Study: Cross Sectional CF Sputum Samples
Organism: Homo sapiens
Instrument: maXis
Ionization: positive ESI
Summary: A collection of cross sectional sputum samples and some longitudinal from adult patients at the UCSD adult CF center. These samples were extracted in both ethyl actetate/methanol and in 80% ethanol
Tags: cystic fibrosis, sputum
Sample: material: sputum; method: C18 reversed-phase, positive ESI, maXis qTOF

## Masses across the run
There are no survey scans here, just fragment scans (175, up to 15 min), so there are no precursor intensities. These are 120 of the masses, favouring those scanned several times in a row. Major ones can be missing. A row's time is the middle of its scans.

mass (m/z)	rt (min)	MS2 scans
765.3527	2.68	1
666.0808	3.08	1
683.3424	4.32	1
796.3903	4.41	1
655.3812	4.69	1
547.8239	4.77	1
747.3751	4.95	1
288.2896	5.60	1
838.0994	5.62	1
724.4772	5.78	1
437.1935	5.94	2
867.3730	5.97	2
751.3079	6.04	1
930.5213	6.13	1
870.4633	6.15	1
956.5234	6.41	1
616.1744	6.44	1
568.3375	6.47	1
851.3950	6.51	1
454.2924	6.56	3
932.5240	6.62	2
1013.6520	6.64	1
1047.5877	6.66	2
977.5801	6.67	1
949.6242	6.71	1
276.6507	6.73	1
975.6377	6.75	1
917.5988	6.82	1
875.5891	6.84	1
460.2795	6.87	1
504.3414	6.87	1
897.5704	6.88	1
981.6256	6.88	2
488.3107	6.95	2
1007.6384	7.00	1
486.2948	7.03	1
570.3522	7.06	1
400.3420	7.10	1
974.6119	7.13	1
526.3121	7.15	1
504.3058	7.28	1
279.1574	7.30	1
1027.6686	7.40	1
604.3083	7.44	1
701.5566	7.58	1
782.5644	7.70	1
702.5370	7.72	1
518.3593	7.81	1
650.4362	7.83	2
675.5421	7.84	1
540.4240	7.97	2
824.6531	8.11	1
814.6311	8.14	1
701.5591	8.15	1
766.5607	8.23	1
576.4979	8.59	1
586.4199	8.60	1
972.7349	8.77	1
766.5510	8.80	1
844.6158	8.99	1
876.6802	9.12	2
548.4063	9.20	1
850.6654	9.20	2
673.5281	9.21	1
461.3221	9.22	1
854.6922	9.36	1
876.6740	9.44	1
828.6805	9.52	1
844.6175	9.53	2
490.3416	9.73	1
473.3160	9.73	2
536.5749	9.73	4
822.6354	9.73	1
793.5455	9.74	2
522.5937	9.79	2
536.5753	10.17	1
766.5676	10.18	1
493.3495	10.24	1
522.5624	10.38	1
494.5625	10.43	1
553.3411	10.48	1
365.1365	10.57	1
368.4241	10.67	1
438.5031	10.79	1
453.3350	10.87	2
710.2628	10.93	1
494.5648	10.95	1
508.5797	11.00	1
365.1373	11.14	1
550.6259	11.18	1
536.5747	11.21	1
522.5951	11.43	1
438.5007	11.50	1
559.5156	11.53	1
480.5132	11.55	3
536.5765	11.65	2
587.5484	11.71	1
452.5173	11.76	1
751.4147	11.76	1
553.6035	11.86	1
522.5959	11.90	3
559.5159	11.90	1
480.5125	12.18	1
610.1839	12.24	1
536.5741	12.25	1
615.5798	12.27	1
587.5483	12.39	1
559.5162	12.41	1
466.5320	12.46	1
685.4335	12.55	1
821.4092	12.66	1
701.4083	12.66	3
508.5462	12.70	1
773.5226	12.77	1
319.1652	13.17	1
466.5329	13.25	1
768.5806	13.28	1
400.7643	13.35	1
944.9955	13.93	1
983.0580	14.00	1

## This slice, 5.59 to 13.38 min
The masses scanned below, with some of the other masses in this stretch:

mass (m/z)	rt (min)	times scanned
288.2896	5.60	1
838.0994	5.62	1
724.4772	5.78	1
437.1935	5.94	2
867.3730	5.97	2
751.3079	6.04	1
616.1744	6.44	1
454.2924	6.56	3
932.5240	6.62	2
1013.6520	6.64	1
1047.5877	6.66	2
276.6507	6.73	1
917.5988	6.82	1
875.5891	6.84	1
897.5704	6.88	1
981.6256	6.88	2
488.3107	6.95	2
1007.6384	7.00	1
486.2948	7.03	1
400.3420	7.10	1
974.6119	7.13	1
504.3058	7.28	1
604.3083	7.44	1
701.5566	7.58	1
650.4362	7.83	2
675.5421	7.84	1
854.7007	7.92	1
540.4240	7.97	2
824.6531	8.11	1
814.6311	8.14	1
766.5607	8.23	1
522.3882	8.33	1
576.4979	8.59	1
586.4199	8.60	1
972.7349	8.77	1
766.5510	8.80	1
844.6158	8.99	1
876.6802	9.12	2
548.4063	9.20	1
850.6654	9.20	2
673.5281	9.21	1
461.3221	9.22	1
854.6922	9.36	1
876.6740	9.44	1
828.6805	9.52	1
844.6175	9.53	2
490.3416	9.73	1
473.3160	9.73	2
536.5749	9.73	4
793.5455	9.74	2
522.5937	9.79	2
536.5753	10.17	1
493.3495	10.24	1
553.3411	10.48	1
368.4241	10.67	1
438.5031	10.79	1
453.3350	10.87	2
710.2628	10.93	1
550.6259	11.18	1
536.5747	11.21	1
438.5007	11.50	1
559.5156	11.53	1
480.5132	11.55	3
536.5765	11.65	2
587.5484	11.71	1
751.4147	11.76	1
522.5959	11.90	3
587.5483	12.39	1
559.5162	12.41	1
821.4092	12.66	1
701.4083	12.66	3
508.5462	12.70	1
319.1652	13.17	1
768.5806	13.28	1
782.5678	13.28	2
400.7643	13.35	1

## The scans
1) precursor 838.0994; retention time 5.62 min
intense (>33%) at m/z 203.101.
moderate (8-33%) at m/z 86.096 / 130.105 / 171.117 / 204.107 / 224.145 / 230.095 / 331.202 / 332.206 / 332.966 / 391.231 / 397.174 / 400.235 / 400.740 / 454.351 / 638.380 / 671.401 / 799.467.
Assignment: Fragments with one fitting formula: 171.117 C13H15+, 86.096 C5H12N+. No formula scored well. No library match.

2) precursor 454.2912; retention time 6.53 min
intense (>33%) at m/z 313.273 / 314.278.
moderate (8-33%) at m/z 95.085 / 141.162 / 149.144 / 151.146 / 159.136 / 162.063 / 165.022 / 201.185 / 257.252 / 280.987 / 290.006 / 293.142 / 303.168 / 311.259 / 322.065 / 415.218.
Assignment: Fragments are those of a lysophosphatidylethanolamine. Mass fits LPE 16:0, C21H44NO7P, as [M+H]+.
Peak assignments: 95.085 C7H11+; 201.185 C12H25O2+; 311.259 C19H35O3+; 313.273 C19H37O3+

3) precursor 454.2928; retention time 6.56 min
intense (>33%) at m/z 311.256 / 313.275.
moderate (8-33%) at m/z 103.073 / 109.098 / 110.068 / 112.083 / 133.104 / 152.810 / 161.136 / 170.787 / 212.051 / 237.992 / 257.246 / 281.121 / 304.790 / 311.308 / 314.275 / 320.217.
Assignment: Level 3: LPE 16:0 | C21H44NO7P | [M+H]+. Branching and the place of the chain on the backbone are not determined.
Peak assignments: 257.246 C16H33O2+; 311.256 C19H35O3+; 313.275 C19H37O3+

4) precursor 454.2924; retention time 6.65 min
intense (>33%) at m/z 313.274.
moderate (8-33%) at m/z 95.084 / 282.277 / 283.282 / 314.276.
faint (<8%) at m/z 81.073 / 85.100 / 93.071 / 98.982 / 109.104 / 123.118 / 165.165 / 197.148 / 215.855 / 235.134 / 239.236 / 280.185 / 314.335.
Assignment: [M+H]+ of LPE 16:0, C21H44NO7P (rule-based lipid annotation).
Peak assignments: 235.134 C14H19O3+; 239.236 C16H31O+; 282.277 C18H36NO+; 313.274 C19H37O3+

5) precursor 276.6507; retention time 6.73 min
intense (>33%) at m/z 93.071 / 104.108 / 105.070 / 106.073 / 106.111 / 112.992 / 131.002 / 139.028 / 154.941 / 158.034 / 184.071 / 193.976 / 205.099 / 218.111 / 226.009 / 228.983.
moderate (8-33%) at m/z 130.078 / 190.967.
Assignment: No formula scored well. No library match.

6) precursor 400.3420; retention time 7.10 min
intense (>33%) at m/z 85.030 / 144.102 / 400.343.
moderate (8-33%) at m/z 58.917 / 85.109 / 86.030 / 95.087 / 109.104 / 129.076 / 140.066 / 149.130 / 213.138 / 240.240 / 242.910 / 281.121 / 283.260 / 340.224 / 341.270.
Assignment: [M+H]+ of CAR 16:0, C23H45NO4 (rule-based lipid annotation).
Peak assignments: 95.087 C7H11+; 144.102 C7H14NO2+; 341.270 C20H37O4+ (C3H9N lost); 400.343 C23H46NO4+ precursor

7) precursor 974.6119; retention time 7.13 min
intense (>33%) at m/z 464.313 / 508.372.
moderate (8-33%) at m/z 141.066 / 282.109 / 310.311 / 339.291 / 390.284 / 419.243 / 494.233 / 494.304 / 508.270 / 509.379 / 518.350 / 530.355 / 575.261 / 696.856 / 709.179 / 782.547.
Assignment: Fragments with one fitting formula: 141.066 C6H9N2O2+. No formula scored well. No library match.

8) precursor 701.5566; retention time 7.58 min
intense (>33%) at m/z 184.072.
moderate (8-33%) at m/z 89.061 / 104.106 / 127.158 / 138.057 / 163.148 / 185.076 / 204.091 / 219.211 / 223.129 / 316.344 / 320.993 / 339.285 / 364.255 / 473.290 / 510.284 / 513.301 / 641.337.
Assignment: sphingomyelin; SM 34:2;O2; C39H77N2O6P; [M+H]+.
Peak assignments: 104.106 C5H14NO+; 163.148 C12H19+; 184.072 C5H15NO4P+; 219.211 C16H27+; 473.290 C24H44NO6P+•

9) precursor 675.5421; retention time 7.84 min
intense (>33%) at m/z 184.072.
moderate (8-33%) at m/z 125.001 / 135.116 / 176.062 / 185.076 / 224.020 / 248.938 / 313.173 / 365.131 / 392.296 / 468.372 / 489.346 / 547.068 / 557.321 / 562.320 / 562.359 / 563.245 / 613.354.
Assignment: sphingomyelin; SM 32:1;O2; C37H75N2O6P; [M+H]+.
Peak assignments: 135.116 C10H15+; 489.346 C25H50N2O5P+

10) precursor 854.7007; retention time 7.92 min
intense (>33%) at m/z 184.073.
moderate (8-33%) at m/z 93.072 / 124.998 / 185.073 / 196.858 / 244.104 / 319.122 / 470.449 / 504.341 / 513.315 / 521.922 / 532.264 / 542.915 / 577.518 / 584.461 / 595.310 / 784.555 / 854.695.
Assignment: Lipid: PC O-42:3 (C50H96NO7P, [M+H]+).
Peak assignments: 184.073 C5H15NO4P+; 577.518 C37H69O4+; 584.461 C30H67NO7P+; 854.695 C50H97NO7P+ precursor

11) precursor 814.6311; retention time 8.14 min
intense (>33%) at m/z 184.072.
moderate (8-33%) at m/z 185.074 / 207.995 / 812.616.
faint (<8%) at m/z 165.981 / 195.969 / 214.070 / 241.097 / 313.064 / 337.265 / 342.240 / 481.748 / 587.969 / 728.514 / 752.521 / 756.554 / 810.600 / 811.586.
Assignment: Level 3: PC 38:2 | C46H88NO8P | [M+H]+.
Peak assignments: 184.072 C5H15NO4P+; 214.070 C9H12NO5+; 342.240 C15H37NO5P+; 756.554 C42H79NO8P+ (C4H10 lost)

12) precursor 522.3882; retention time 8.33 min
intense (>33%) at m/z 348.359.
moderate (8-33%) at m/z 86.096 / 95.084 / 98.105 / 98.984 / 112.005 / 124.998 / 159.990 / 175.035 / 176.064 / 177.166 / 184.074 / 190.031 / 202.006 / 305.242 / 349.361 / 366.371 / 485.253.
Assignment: Fragments with one fitting formula: 86.096 C5H12N+. No formula scored well. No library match.

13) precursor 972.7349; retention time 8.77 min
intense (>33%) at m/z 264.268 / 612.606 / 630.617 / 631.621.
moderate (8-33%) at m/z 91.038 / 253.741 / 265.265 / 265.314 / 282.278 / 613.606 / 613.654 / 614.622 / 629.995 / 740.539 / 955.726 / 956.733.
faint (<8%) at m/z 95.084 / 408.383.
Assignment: C54H102NO13+; most likely C54H101NO13 as [M+H]+. No structure assigned. Confidence 0.91. Class: Sphingolipids. This scan alone may not settle the call.
Peak assignments: 91.038 C3H7O3+; 95.084 C7H11+; 264.268 C18H34N+; 282.278 C18H36NO+; 408.383 C26H50NO2+; 612.606 C42H78NO+; 614.622 C42H80NO+; 630.617 C42H80NO2+; 955.726 C54H101NO12+•

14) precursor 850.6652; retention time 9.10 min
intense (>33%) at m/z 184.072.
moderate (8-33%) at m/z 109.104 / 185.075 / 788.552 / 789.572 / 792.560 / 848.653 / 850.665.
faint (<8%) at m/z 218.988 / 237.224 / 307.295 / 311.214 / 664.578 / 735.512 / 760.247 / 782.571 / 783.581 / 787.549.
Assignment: [M+H]+ of PC O-42:5, C50H92NO7P (rule-based lipid annotation).
Peak assignments: 184.072 C5H15NO4P+; 664.578 C41H79NO3P+; 850.665 C50H93NO7P+ precursor

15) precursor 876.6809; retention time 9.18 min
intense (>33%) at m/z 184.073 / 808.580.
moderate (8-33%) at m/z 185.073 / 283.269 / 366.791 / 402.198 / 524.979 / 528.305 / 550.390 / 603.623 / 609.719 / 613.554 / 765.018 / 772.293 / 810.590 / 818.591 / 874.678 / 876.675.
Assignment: Ion formula probably C52H95NO7P+.

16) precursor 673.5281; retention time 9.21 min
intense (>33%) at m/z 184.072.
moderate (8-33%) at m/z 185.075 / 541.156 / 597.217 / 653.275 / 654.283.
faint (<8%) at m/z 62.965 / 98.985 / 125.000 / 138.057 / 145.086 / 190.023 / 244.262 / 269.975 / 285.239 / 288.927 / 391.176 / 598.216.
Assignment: [M+H]+ of SM 32:2;O2, C37H73N2O6P (rule-based lipid annotation). Only the total of carbons and double bonds is known.
Peak assignments: 98.985 H4O4P+; 125.000 C2H6O4P+; 145.086 C7H13O3+; 184.072 C5H15NO4P+; 244.262 C15H34NO+

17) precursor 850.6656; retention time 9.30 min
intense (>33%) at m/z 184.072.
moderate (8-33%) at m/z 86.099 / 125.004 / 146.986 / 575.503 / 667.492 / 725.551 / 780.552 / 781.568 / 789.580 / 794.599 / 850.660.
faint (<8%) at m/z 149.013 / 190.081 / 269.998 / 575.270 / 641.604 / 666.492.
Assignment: C50H93NO7P+; most likely C50H92NO7P as [M+H]+. No structure assigned. Confidence 0.79. Class: Glycerophospholipids.
Peak assignments: 184.072 C5H15NO4P+; 575.503 C37H67O4+; 725.551 C42H78O7P+; 850.660 C50H93NO7P+ precursor

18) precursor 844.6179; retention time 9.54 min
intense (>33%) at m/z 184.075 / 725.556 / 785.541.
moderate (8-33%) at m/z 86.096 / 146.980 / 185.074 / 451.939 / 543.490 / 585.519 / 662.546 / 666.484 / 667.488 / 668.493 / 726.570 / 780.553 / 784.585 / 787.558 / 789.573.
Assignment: Losses from the precursor: C3H9N to 785.541. Fragments with one fitting formula: 86.096 C5H12N+. No formula scored well. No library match.

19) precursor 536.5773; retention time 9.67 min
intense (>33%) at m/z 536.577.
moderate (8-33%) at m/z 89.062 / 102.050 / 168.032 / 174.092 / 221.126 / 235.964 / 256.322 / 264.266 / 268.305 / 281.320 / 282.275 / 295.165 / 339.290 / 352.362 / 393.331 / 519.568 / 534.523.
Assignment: Ion formula probably C36H74NO+. This scan alone may not settle the call.

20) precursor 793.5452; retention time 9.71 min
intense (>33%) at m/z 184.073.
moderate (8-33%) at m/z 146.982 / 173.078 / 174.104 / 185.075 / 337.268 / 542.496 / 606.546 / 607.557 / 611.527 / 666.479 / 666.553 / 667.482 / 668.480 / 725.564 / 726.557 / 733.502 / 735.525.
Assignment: C44H78N2O8P+; most likely C44H77N2O8P as [M+H]+. No structure assigned. Confidence 0.75.
Peak assignments: 184.073 C5H15NO4P+; 337.268 C16H37N2O5+; 542.496 C36H64NO2+; 606.546 C38H72NO4+; 668.480 C41H67NO4P+

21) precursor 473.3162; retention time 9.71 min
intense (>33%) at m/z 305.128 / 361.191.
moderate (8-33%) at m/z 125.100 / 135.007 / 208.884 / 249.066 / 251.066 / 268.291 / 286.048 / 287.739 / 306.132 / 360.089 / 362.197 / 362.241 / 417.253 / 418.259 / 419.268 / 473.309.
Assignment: C29H46O3P+; most likely C29H45O3P as [M+H]+. No structure assigned. Confidence 0.87. Class: Benzene and substituted derivatives. This scan alone may not settle the call.
Possible structures for C29H45O3P [M+H]+ (probability): CC(C)(C)c1ccc(OP(C)(=O)Oc2ccc(C(C)(C)C)cc2C(C)(C)C)c(C(C)(C)C)c1 0.22; bis(2,4-ditert-butylphenyl) methyl phosphite, COP(Oc1ccc(C(C)(C)C)cc1C(C)(C)C)Oc1ccc(C(C)(C)C)cc1C(C)(C)C 0.12; Cc1cc(C(C)(C)C)c(OP(O)Oc2ccc(C(C)(C)C)cc2C(C)(C)C)c(C(C)(C)C)c1 0.10; something else 0.56
Peak assignments: 249.066 C13H14O3P+; 305.128 C17H22O3P+; 361.191 C21H30O3P+; 417.253 C25H38O3P+ (C4H8 lost); 419.268 C25H40O3P+ (C4H6 lost)

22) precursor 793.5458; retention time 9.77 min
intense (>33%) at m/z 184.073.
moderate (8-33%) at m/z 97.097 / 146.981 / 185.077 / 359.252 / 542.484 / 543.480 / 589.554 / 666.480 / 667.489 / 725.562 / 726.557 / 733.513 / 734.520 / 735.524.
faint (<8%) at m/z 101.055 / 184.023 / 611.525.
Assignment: Ion formula probably C44H78N2O8P+. Confidence 0.75.
Peak assignments: 184.023 C7H6NO5+; 184.073 C5H15NO4P+; 359.252 C18H35N2O5+; 733.513 C43H74O7P+ (CH4N2O lost); 734.520 C43H75O7P+•; 735.524 C42H74NO7P+•

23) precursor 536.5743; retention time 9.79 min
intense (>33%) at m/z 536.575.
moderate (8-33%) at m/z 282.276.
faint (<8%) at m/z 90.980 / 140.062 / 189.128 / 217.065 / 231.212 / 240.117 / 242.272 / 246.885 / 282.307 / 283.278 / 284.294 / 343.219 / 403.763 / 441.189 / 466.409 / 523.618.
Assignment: Ion formula probably C36H74NO+. This scan alone may not settle the call.

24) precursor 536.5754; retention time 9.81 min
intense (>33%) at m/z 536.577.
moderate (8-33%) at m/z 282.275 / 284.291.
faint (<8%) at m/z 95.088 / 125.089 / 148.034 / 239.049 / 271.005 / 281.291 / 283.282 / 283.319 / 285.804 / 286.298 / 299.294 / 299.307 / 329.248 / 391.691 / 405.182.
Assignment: Ion formula probably C36H74NO+.

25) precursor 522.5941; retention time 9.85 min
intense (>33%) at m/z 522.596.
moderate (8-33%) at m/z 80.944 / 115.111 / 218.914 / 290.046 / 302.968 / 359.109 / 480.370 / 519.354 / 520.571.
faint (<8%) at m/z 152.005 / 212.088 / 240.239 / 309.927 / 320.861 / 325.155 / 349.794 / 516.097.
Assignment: Ion formula probably C36H76N+. This scan alone may not settle the call.

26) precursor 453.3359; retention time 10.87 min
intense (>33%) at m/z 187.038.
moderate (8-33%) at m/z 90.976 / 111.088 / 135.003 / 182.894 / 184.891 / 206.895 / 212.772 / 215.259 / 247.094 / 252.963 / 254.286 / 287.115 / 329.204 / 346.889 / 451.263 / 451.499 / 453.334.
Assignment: Ion formula probably C30H45O3+. Much of the strong signal is not assigned to this ion.

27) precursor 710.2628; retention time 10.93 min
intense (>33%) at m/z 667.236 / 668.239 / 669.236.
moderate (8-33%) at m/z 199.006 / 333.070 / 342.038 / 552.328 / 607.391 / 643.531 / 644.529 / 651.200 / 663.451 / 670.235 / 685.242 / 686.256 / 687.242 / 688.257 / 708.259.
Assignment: No formula scored well. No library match.

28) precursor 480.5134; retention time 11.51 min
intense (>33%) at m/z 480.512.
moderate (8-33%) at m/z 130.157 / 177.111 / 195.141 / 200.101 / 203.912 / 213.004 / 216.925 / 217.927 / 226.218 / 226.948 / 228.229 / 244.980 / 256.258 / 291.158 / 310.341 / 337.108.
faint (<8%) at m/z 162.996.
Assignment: Ion formula probably C32H66NO+. This scan alone may not settle the call.

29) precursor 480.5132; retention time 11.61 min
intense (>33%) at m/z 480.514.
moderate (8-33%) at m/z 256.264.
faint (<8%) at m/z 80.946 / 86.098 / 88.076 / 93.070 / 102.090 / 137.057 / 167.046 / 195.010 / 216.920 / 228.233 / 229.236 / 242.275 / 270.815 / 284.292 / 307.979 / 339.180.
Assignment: Ion formula probably C32H66NO+.

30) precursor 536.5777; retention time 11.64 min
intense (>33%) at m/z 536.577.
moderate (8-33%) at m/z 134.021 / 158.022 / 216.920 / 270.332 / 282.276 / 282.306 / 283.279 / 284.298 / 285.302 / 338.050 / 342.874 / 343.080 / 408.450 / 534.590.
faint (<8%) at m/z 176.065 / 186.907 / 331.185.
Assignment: Ion formula probably C36H74NO+. This scan alone may not settle the call.

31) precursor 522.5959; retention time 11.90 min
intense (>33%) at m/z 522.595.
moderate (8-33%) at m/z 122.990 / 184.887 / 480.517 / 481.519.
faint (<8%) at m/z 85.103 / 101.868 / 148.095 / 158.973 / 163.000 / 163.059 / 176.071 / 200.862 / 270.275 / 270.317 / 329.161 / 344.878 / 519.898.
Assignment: Ion formula probably C36H76N+.

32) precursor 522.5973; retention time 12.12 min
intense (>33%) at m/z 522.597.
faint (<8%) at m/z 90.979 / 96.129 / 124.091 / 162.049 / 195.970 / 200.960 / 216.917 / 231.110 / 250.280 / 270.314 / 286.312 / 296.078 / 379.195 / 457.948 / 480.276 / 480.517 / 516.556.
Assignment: Ion formula probably C36H76N+.

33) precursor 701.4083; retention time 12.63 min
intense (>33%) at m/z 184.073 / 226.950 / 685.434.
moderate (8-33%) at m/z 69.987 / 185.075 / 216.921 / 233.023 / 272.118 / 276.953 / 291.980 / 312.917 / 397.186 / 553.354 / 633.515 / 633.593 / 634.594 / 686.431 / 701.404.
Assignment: No formula scored well. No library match.

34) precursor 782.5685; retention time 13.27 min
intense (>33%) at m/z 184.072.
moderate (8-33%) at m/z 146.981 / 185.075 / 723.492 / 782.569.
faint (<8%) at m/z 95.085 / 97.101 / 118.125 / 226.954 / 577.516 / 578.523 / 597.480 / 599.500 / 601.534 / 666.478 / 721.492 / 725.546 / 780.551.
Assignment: C44H81NO8P+; most likely C44H80NO8P as [M+H]+. No structure assigned. Confidence 0.90. Class: Glycerophospholipids.
Peak assignments: 95.085 C7H11+; 97.101 C7H13+; 184.072 C5H15NO4P+; 577.516 C37H69O4+; 578.523 C33H73NO4P+; 599.500 C39H67O4+; 723.492 C41H72O8P+ (C3H9N lost); 725.546 C42H78O7P+ (C2H3NO lost); 782.569 C44H81NO8P+ precursor

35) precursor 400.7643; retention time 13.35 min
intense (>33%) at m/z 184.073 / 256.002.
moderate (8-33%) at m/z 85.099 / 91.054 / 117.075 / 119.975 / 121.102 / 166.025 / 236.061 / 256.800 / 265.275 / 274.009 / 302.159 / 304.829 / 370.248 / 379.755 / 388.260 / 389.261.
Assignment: Fragments with one fitting formula: 121.102 C9H13+, 91.054 C7H7+. No formula scored well. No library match.

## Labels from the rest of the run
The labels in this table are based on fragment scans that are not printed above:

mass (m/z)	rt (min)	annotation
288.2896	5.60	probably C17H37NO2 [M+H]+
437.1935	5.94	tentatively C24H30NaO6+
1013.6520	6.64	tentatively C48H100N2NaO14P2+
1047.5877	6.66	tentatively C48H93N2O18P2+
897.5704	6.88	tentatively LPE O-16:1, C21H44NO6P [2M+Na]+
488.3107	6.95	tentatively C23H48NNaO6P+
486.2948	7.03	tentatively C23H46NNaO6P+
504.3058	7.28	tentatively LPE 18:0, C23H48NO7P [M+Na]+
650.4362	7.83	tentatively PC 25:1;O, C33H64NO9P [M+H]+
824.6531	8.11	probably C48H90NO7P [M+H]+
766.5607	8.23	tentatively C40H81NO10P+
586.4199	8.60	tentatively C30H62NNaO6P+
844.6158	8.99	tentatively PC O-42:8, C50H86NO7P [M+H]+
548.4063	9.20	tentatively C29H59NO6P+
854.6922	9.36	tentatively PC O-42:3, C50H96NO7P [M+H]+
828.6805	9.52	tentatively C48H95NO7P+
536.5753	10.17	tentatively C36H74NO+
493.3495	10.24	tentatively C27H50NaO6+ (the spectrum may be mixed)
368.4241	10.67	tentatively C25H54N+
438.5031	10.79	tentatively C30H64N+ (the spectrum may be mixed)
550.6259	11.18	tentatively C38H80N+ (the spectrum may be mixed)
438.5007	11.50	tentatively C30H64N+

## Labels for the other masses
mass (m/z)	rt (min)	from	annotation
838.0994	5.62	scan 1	not assigned
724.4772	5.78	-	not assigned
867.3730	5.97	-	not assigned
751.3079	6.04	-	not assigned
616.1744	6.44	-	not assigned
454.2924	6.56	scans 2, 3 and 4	LPE 16:0, C21H44NO7P [M+H]+
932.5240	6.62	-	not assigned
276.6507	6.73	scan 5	not assigned
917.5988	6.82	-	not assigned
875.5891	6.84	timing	probably [2M+H]+ of the molecule that gives 897.5704 (tentatively LPE O-16:1)
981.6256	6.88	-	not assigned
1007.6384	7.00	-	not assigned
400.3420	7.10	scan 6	CAR 16:0, C23H45NO4 [M+H]+
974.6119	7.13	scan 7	not assigned
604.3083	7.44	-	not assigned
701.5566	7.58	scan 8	SM 34:2;O2, C39H77N2O6P [M+H]+
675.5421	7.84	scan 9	SM 32:1;O2, C37H75N2O6P [M+H]+
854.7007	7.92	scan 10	PC O-42:3, C50H96NO7P [M+H]+
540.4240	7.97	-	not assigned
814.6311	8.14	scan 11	PC 38:2, C46H88NO8P [M+H]+
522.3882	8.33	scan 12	not assigned
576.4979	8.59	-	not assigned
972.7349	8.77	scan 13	probably C54H101NO13 [M+H]+
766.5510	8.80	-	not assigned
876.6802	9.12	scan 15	tentatively C52H95NO7P+
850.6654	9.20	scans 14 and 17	PC O-42:5, C50H92NO7P [M+H]+
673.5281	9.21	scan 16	SM 32:2;O2, C37H73N2O6P [M+H]+
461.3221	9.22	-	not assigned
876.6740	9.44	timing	probably [M+Na]+ of the molecule that gives 854.6922 (tentatively PC O-42:3)
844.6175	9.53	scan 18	not assigned
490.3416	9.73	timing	probably [M+NH4]+ of the molecule that gives 473.3160 (C29H45O3P)
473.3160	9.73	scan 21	probably C29H45O3P [M+H]+
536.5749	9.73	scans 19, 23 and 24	tentatively C36H74NO+
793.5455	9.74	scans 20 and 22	probably C44H77N2O8P [M+H]+
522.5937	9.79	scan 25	tentatively C36H76N+
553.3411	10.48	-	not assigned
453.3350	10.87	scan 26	tentatively C30H45O3+ (the spectrum may be mixed)
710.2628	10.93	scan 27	not assigned
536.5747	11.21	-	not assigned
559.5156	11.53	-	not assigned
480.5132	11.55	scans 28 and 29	tentatively C32H66NO+
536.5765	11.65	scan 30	tentatively C36H74NO+
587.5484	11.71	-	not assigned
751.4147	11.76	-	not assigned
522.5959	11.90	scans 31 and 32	tentatively C36H76N+
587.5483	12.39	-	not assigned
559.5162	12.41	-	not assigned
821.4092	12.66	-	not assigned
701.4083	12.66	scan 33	not assigned
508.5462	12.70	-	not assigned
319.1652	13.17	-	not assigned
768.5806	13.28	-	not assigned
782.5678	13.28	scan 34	probably C44H80NO8P [M+H]+
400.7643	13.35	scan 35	not assigned

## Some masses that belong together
- At 6.88 min, 2 masses probably come from one molecule, tentatively LPE O-16:1 (C21H44NO6P): 897.5704 [2M+Na]+ and 875.5891 [2M+H]+.
- At 9.36 min, 2 masses probably come from one molecule, tentatively PC O-42:3 (C50H96NO7P): 854.6922 [M+H]+ and 876.6740 [M+Na]+.
- At 9.73 min, 2 masses probably come from one molecule, C29H45O3P: 473.3160 [M+H]+ and 490.3416 [M+NH4]+.